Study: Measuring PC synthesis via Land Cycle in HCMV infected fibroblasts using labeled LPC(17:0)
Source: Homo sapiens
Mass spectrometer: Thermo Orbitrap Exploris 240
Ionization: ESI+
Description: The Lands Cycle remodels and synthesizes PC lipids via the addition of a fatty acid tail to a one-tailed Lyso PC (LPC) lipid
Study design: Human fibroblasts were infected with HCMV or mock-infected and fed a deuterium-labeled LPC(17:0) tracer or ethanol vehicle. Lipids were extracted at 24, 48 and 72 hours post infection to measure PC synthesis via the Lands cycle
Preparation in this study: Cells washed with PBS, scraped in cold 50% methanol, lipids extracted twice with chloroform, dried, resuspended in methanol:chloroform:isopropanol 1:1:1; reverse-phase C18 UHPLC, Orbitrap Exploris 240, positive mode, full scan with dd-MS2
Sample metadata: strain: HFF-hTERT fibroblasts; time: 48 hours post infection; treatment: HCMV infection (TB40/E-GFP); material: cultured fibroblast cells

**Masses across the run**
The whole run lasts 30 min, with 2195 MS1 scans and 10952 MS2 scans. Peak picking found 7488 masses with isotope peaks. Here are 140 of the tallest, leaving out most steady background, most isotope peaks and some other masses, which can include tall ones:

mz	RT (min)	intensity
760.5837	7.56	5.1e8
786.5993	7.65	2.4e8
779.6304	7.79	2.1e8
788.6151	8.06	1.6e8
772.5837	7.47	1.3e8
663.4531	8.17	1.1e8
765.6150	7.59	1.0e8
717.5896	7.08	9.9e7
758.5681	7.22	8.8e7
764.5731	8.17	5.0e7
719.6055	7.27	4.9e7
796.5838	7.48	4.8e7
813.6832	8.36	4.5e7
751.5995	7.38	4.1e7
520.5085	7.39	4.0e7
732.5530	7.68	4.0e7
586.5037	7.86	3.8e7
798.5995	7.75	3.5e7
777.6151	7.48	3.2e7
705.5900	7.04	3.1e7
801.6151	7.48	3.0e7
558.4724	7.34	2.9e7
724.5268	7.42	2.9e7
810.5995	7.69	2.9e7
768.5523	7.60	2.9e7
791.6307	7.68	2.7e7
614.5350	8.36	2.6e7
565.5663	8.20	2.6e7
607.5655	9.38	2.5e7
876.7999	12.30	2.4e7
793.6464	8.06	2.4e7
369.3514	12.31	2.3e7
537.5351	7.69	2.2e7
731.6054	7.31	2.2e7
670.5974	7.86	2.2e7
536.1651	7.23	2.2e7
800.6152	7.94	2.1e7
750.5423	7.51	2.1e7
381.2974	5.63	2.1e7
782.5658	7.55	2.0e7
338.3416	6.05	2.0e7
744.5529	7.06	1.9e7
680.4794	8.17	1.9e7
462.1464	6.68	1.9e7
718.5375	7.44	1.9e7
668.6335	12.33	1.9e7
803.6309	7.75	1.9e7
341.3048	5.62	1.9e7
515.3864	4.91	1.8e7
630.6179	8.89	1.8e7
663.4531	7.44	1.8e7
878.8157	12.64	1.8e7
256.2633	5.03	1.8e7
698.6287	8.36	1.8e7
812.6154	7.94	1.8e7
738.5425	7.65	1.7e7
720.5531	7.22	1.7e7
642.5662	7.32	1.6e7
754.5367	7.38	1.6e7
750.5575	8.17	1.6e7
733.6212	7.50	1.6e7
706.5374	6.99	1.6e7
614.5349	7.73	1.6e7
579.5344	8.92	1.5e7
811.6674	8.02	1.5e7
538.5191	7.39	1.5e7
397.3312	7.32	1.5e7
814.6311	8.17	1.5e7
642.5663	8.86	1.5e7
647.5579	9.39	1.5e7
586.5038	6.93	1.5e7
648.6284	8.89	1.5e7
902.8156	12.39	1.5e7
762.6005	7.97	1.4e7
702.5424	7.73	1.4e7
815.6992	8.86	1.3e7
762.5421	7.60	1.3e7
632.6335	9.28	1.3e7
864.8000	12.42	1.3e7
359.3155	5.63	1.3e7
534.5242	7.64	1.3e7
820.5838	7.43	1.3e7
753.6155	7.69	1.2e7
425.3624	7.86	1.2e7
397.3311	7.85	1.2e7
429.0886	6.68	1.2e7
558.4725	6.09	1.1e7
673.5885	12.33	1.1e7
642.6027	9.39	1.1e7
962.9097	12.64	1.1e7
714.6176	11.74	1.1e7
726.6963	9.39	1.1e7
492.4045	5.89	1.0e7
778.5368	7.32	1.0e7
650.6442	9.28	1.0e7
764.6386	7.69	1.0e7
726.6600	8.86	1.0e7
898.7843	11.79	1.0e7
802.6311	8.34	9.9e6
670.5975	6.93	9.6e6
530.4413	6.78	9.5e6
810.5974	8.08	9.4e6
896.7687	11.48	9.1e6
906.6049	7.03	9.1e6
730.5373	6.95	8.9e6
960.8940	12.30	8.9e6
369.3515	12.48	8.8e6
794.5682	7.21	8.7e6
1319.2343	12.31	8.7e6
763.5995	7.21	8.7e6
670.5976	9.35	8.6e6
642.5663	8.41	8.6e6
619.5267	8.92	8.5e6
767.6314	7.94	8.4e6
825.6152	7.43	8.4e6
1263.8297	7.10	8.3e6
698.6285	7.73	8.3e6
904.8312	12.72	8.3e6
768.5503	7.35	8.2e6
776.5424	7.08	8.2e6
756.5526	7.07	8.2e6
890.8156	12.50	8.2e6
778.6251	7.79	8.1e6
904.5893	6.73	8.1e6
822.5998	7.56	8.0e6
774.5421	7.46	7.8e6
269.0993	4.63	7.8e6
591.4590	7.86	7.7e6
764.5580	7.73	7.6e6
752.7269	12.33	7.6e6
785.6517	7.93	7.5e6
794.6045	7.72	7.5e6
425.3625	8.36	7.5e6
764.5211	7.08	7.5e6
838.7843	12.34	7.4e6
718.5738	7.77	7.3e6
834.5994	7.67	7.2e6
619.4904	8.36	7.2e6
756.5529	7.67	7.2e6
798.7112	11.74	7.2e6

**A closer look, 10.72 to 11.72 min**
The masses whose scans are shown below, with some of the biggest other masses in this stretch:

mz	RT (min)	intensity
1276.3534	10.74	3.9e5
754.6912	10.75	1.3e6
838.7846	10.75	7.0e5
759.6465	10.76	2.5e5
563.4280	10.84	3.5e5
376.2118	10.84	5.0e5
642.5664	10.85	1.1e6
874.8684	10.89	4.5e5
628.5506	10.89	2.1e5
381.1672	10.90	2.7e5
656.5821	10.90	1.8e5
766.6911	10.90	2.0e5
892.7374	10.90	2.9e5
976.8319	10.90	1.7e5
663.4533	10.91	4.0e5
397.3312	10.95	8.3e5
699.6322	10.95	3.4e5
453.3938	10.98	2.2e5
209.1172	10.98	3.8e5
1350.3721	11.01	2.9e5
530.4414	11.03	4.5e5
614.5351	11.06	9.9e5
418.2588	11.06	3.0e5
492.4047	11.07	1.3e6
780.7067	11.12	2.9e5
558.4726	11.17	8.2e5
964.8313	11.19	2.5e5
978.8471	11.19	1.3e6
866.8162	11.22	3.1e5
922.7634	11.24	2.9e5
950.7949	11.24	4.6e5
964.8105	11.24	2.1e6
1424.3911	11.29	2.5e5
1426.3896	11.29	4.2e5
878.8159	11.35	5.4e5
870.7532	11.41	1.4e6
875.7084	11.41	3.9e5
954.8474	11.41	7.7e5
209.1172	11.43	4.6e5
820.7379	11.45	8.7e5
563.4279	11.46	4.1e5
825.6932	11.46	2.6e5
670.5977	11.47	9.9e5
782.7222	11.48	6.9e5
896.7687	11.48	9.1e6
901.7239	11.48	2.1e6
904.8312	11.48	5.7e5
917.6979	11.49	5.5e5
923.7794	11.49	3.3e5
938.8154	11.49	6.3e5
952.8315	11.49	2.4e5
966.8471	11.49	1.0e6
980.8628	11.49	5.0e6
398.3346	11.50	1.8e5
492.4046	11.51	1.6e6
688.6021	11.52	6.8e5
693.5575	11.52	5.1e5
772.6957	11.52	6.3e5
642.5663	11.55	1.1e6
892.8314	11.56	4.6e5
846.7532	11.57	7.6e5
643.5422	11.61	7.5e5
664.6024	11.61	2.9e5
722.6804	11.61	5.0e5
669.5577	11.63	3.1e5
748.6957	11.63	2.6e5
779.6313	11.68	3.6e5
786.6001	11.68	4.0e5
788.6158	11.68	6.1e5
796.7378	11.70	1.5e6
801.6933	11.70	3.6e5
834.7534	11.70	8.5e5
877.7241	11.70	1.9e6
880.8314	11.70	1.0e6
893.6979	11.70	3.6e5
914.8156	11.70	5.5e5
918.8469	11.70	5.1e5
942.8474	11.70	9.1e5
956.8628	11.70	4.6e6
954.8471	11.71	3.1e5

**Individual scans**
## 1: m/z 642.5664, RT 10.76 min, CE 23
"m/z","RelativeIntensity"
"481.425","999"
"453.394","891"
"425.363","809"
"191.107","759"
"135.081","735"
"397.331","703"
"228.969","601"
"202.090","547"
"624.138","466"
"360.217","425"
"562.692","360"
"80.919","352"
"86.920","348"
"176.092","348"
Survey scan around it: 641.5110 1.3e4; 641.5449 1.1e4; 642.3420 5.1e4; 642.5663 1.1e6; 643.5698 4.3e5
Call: Composition C38H76NO6+; not identified further.
Assigned peaks: m/z 135.081 C9H11O+ | m/z 176.092 C7H14NO4+ | m/z 191.107 C12H15O2+ | m/z 397.331 C24H45O4+ | m/z 425.363 C26H49O4+ | m/z 453.394 C28H53O4+ | m/z 481.425 C30H57O4+

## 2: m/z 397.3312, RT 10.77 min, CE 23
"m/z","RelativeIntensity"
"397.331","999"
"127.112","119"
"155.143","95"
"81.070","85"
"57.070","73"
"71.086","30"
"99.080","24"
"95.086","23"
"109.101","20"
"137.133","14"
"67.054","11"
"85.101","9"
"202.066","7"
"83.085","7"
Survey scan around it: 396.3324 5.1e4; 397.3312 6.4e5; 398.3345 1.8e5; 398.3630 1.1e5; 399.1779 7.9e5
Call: Composition C24H45O4+; not identified further. Likely class: Fatty Acyls. Possibly formed in the source.
Assigned peaks: m/z 57.070 C4H9+ | m/z 67.054 C5H7+ | m/z 71.086 C5H11+ | m/z 81.070 C6H9+ | m/z 83.085 C6H11+ | m/z 85.101 C6H13+ | m/z 95.086 C7H11+ | m/z 99.080 C6H11O+ | m/z 109.101 C8H13+ | m/z 127.112 C8H15O+ | m/z 137.133 C10H17+ | m/z 155.143 C10H19O+ | m/z 397.331 precursor

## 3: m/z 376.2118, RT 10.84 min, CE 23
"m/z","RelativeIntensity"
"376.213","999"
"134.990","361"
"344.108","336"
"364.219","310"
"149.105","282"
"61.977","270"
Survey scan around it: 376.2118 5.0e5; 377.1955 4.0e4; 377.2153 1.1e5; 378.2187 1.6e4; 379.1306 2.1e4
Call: Ion formula probably C21H30NO5+. A better scan would help confirm this.

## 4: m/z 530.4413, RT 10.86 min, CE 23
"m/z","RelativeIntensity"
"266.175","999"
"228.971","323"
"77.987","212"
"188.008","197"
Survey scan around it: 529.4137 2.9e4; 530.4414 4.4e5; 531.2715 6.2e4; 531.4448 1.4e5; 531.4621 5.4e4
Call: Ion formula probably C30H60NO6+. A better scan would help confirm this.
Assigned peaks: m/z 266.175 C15H24NO3+

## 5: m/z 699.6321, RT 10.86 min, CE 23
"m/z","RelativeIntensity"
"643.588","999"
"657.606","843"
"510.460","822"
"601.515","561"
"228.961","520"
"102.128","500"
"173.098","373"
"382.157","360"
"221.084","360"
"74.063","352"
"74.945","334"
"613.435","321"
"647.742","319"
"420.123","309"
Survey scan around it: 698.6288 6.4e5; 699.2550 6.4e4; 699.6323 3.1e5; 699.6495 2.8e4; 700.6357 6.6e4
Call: Composition C42H84NO6+; not identified further. What was isolated is the M+1 isotope of that ion.

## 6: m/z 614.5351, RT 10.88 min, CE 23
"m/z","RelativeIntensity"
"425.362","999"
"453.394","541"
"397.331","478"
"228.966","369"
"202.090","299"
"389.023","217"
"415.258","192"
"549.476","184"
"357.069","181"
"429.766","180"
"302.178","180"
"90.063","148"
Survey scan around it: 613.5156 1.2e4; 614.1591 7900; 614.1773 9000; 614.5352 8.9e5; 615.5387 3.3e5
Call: Ion formula probably C36H72NO6+.
Assigned peaks: m/z 397.331 C24H45O4+ | m/z 425.362 C26H49O4+ | m/z 453.394 C28H53O4+ | m/z 549.476 C34H63NO4+•

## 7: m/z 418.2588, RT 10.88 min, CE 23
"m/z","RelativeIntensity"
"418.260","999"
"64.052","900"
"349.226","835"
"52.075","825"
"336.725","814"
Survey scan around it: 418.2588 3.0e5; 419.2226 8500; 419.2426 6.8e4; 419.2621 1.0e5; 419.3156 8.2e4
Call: Ion formula probably C24H36NO5+. This ion alone may not settle the call.

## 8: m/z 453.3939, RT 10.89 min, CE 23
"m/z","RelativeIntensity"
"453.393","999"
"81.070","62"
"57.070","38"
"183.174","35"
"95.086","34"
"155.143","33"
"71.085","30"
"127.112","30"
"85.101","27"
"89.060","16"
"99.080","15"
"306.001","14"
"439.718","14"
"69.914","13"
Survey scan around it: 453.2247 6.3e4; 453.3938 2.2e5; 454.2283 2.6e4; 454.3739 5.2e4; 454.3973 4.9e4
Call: Ion formula probably C28H53O4+.
Assigned peaks: m/z 57.070 C4H9+ | m/z 71.085 C5H11+ | m/z 81.070 C6H9+ | m/z 85.101 C6H13+ | m/z 95.086 C7H11+ | m/z 99.080 C6H11O+ | m/z 127.112 C8H15O+ | m/z 155.143 C10H19O+ | m/z 183.174 C12H23O+ | m/z 453.393 precursor

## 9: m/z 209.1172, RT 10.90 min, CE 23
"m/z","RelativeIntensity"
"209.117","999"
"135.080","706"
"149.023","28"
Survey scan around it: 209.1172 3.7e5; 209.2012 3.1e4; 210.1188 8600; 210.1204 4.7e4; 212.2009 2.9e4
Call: Ion C12H17O3+, likely [M+H]+ of C12H16O3; structure open.
Assigned peaks: m/z 135.080 C9H11O+ (C3H6O2 lost) | m/z 209.117 precursor

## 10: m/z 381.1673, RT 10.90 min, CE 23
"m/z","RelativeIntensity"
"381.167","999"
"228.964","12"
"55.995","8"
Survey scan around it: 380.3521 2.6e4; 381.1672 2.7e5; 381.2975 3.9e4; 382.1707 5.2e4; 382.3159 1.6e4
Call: Ion formula probably C21H26NaO5+. This ion alone may not settle the call.

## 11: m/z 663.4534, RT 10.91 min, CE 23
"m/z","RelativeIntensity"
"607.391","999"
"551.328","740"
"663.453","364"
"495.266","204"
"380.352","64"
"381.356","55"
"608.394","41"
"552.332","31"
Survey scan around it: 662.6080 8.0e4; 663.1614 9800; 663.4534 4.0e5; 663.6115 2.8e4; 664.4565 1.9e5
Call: Likely Tris(2,4-di-tert-butylphenyl)phosphate, CC(C)(C)c1ccc(OP(=O)(Oc2ccc(C(C)(C)C)cc2C(C)(C)C)Oc2ccc(C(C)(C)C)cc2C(C)(C)C)c(C(C)(C)C)c1 (C42H63O4P, [M+H]+). Likely class: Organic phosphoric acids and derivatives.
Structure candidates for C42H63O4P [M+H]+, most likely first: 0.78 Tris(2,4-di-tert-butylphenyl)phosphate, CC(C)(C)c1ccc(OP(=O)(Oc2ccc(C(C)(C)C)cc2C(C)(C)C)Oc2ccc(C(C)(C)C)cc2C(C)(C)C)c(C(C)(C)C)c1 | 0.22 none of these
Assigned peaks: m/z 495.266 C30H40O4P+ | m/z 551.328 C34H48O4P+ | m/z 607.391 C38H56O4P+ (C4H8 lost) | m/z 663.453 precursor

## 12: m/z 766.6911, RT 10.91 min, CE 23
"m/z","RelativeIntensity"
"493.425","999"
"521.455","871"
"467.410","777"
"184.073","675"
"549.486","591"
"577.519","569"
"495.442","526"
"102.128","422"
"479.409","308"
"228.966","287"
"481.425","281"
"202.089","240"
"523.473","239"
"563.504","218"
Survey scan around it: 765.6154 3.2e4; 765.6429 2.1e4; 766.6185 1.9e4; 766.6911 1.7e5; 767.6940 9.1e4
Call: The ion is best explained as C47H92NO6+.
Assigned peaks: m/z 102.128 C6H16N+ | m/z 467.410 C29H55O4+ | m/z 479.409 C30H55O4+ | m/z 481.425 C30H57O4+ | m/z 493.425 C31H57O4+ | m/z 495.442 C31H59O4+ | m/z 521.455 C33H61O4+ | m/z 523.473 C33H63O4+ | m/z 549.486 C35H65O4+ | m/z 563.504 C36H67O4+ | m/z 577.519 C37H69O4+

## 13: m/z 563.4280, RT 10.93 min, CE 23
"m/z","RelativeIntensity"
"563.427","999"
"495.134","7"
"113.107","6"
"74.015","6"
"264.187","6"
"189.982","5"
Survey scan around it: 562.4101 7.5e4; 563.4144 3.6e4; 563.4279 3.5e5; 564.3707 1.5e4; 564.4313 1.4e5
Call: Ion formula probably C32H60NaO6+. A better scan would help confirm this.

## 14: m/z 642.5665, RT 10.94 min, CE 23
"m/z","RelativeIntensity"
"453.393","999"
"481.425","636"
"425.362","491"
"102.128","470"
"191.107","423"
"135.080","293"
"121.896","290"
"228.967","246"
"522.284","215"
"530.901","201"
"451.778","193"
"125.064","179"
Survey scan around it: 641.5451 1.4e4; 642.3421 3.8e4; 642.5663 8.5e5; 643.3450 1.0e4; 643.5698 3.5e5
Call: Composition C38H76NO6+; not identified further.
Assigned peaks: m/z 135.080 C9H11O+ | m/z 191.107 C12H15O2+ | m/z 425.362 C26H49O4+ | m/z 453.393 C28H53O4+ | m/z 481.425 C30H57O4+

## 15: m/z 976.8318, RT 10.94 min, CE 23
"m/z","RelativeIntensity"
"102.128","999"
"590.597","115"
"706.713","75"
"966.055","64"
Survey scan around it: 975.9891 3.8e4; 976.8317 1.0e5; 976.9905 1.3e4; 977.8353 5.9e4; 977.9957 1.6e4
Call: Composition C63H110NO6+; not identified further. Likely class: Glycerolipids.

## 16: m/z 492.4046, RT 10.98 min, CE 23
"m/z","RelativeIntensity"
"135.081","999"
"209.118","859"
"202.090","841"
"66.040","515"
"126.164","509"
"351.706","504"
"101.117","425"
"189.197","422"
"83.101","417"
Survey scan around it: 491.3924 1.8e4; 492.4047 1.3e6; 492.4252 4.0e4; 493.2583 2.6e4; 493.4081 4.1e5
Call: Ion formula probably C30H54NO4+. Much of the strong signal is not assigned to this ion.

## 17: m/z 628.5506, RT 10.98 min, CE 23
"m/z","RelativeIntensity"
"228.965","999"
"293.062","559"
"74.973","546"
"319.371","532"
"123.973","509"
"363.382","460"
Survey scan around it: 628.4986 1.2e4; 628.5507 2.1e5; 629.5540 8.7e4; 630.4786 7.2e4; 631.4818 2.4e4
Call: Ion formula probably C37H74NO6+. A better scan would help confirm this. Much of the strong signal is not assigned to this ion.

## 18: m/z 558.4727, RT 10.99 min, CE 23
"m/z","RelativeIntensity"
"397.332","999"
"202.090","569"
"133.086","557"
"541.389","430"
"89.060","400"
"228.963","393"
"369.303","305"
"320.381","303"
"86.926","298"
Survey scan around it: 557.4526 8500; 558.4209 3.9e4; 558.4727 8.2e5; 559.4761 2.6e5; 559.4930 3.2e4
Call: Ion formula probably C32H64NO6+. A better scan would help confirm this.

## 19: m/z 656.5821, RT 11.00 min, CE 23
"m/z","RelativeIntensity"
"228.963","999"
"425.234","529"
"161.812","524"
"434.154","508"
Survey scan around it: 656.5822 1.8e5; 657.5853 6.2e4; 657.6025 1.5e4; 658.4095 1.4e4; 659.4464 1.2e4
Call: Ion formula probably C39H78NO6+. Much of the strong signal is not assigned to this ion.

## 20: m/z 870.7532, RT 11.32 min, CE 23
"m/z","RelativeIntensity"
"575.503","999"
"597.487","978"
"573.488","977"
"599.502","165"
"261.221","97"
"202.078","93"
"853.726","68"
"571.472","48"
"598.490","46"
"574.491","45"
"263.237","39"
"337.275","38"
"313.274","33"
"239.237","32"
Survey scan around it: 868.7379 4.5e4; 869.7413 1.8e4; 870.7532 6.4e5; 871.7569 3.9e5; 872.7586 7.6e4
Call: [M+NH4]+ of TG 52:5, C55H96O6 (rule-based lipid annotation).
Assigned peaks: m/z 261.221 C18H29O+ | m/z 571.472 C37H63O4+ | m/z 573.488 C37H65O4+ | m/z 575.503 C37H67O4+ | m/z 597.487 C39H65O4+ | m/z 599.502 C39H67O4+ | m/z 853.726 C55H97O6+ (NH3 lost)

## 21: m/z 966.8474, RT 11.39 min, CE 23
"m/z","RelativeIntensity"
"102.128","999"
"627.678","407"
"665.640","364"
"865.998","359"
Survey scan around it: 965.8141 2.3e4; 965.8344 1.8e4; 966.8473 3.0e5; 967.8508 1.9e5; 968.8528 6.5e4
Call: Composition C62H112NO6+; not identified further.
Assigned peaks: m/z 627.678 C45H87+

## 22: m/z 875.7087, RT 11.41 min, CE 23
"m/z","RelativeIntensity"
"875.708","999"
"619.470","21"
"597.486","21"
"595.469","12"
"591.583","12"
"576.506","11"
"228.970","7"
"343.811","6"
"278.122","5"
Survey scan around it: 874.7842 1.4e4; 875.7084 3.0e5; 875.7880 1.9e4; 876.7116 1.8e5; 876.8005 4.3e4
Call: Elutes with scan 20, and together they fit one molecule, C55H96O6, as [M+NH4]+ there and [M+Na]+ here. The ion is then C55H96NaO6+.
Assigned peaks: m/z 595.469 C37H64NaO4+ | m/z 619.470 C39H64NaO4+ | m/z 875.708 precursor

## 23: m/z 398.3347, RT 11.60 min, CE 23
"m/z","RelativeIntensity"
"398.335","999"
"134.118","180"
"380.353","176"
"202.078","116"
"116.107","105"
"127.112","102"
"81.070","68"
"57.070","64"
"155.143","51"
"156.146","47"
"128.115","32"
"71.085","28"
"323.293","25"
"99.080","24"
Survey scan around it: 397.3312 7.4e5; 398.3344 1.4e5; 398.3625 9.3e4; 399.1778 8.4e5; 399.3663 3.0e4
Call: Composition C24H45O4+; not identified further. What was isolated is the M+1 isotope of that ion.

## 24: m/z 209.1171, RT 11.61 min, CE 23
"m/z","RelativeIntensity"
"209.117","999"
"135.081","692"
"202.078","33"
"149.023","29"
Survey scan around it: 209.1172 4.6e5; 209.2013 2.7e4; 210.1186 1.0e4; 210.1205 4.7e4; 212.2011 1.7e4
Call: Ion C12H17O3+, likely [M+H]+ of C12H16O3; structure open.
Assigned peaks: m/z 135.081 C9H11O+ (C3H6O2 lost) | m/z 209.117 precursor

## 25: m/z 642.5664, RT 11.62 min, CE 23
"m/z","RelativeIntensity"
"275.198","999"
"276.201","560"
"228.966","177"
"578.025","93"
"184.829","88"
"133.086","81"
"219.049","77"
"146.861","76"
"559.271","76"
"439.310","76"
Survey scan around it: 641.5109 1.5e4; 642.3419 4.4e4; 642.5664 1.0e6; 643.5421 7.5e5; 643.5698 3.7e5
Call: Composition C38H76NO6+; not identified further. A better scan would help confirm this.

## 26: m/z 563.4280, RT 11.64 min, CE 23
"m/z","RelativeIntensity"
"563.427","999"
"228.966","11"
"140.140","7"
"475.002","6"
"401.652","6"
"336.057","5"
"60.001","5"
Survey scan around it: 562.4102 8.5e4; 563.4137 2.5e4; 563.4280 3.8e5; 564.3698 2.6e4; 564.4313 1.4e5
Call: Ion formula probably C32H60NaO6+. This ion alone may not settle the call.

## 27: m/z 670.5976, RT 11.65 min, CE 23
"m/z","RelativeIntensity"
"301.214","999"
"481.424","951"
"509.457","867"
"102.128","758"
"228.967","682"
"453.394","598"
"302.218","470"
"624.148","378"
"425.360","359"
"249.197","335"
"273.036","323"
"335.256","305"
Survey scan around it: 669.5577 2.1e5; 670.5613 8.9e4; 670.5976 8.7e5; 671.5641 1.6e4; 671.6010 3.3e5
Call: Composition C40H80NO6+; not identified further. A better scan would help confirm this.

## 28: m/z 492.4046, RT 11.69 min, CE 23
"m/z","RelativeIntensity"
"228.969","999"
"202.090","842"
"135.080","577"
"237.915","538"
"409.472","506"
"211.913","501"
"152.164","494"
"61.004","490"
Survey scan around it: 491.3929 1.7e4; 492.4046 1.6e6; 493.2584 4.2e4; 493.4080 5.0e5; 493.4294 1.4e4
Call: Ion formula probably C30H54NO4+. A better scan would help confirm this. Much of the strong signal is not assigned to this ion.

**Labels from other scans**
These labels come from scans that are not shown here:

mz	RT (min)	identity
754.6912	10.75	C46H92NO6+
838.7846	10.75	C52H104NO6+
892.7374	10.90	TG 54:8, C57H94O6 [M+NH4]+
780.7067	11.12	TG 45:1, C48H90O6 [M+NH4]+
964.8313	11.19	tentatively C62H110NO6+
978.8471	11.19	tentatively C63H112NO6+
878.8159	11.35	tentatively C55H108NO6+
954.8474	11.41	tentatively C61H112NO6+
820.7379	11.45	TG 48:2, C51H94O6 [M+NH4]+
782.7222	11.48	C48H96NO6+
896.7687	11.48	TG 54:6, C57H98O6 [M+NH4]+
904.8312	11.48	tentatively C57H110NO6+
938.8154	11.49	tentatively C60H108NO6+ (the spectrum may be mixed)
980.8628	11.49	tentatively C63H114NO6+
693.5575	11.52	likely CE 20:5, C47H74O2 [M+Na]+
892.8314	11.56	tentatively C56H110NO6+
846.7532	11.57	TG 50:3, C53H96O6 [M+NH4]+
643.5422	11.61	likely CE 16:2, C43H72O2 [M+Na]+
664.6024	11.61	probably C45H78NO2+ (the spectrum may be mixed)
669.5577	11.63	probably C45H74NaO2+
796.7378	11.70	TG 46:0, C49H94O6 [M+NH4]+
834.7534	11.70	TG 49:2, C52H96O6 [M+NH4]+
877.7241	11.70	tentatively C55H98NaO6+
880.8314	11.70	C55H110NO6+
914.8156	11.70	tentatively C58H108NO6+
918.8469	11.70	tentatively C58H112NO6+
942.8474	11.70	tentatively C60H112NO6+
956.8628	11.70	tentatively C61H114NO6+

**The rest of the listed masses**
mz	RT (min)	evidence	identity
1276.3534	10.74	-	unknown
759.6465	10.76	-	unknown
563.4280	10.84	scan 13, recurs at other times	tentatively C32H60NaO6+ (perhaps background, or a peak's tail)
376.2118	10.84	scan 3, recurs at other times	tentatively C21H30NO5+ (perhaps background, or a peak's tail)
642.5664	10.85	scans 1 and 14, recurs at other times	C38H76NO6+ (perhaps background, or a peak's tail)
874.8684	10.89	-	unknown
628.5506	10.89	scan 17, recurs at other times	tentatively C37H74NO6+ (the spectrum may be mixed) (perhaps background, or a peak's tail)
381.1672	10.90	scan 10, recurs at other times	tentatively C21H26NaO5+ (perhaps background, or a peak's tail)
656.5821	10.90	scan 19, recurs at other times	tentatively C39H78NO6+ (the spectrum may be mixed) (perhaps background, or a peak's tail)
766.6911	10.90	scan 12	C47H92NO6+
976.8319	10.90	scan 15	C63H110NO6+
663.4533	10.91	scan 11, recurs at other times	likely Tris(2,4-di-tert-butylphenyl)phosphate, C42H63O4P [M+H]+, usually a lab contaminant (perhaps background, or a peak's tail)
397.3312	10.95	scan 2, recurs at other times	C24H45O4+ (perhaps background, or a peak's tail)
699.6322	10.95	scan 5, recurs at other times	perhaps an isotope peak of C42H84NO6+ (perhaps background, or a peak's tail)
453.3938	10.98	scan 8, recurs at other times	tentatively C28H53O4+ (perhaps background, or a peak's tail)
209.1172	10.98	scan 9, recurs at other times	probably C12H16O3 [M+H]+ (perhaps background, or a peak's tail)
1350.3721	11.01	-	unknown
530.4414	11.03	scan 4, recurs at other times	tentatively C30H60NO6+ (perhaps background, or a peak's tail)
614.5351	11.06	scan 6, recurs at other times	tentatively C36H72NO6+ (perhaps background, or a peak's tail)
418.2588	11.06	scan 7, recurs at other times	tentatively C24H36NO5+ (perhaps background, or a peak's tail)
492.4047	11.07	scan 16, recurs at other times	tentatively C30H54NO4+ (the spectrum may be mixed) (perhaps background, or a peak's tail)
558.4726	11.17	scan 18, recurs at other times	tentatively C32H64NO6+ (perhaps background, or a peak's tail)
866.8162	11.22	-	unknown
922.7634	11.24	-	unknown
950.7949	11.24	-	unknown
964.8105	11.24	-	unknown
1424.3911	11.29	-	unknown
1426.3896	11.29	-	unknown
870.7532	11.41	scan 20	TG 52:5, C55H96O6 [M+NH4]+
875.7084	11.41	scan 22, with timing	probably [M+Na]+ of the molecule that gives 870.7532 (TG 52:5)
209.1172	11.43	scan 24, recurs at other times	probably C12H16O3 [M+H]+ (perhaps background, or a peak's tail)
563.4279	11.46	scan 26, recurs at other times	tentatively C32H60NaO6+ (perhaps background, or a peak's tail)
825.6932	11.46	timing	probably [M+Na]+ of the molecule that gives 820.7379 (TG 48:2)
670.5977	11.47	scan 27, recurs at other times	probably C40H80NO6+ (perhaps background, or a peak's tail)
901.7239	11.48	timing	probably [M+Na]+ of the molecule that gives 896.7687 (TG 54:6)
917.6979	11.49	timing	probably [M+K]+ of the molecule that gives 896.7687 (TG 54:6)
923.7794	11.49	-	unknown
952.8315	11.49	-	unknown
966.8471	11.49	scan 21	C62H112NO6+
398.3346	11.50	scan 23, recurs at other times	perhaps an isotope peak of C24H45O4+ (perhaps background, or a peak's tail)
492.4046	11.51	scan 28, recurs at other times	tentatively C30H54NO4+ (the spectrum may be mixed) (perhaps background, or a peak's tail)
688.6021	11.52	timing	probably [M+NH4]+ of the molecule that gives 693.5575 (likely CE 20:5)
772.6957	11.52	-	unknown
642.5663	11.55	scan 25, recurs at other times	probably C38H76NO6+ (perhaps background, or a peak's tail)
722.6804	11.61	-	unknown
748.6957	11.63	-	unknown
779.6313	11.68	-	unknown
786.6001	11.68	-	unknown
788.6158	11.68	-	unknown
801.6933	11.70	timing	probably [M+Na]+ of the molecule that gives 796.7378 (TG 46:0)
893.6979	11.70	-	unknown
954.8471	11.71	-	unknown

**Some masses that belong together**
- At 11.41 min, 2 masses probably come from one molecule, TG 52:5 (C55H96O6): 870.7532 [M+NH4]+ and 875.7084 [M+Na]+.
- At 11.45 min, 2 masses probably come from one molecule, TG 48:2 (C51H94O6): 820.7379 [M+NH4]+ and 825.6932 [M+Na]+.
- At 11.48 min, 3 masses probably come from one molecule, TG 54:6 (C57H98O6): 896.7687 [M+NH4]+, 901.7239 [M+Na]+ and 917.6979 [M+K]+.
- At 11.52 min, 2 masses probably come from one molecule, likely CE 20:5 (C47H74O2): 693.5575 [M+Na]+ and 688.6021 [M+NH4]+.
- At 11.70 min, 2 masses probably come from one molecule, TG 46:0 (C49H94O6): 796.7378 [M+NH4]+ and 801.6933 [M+Na]+.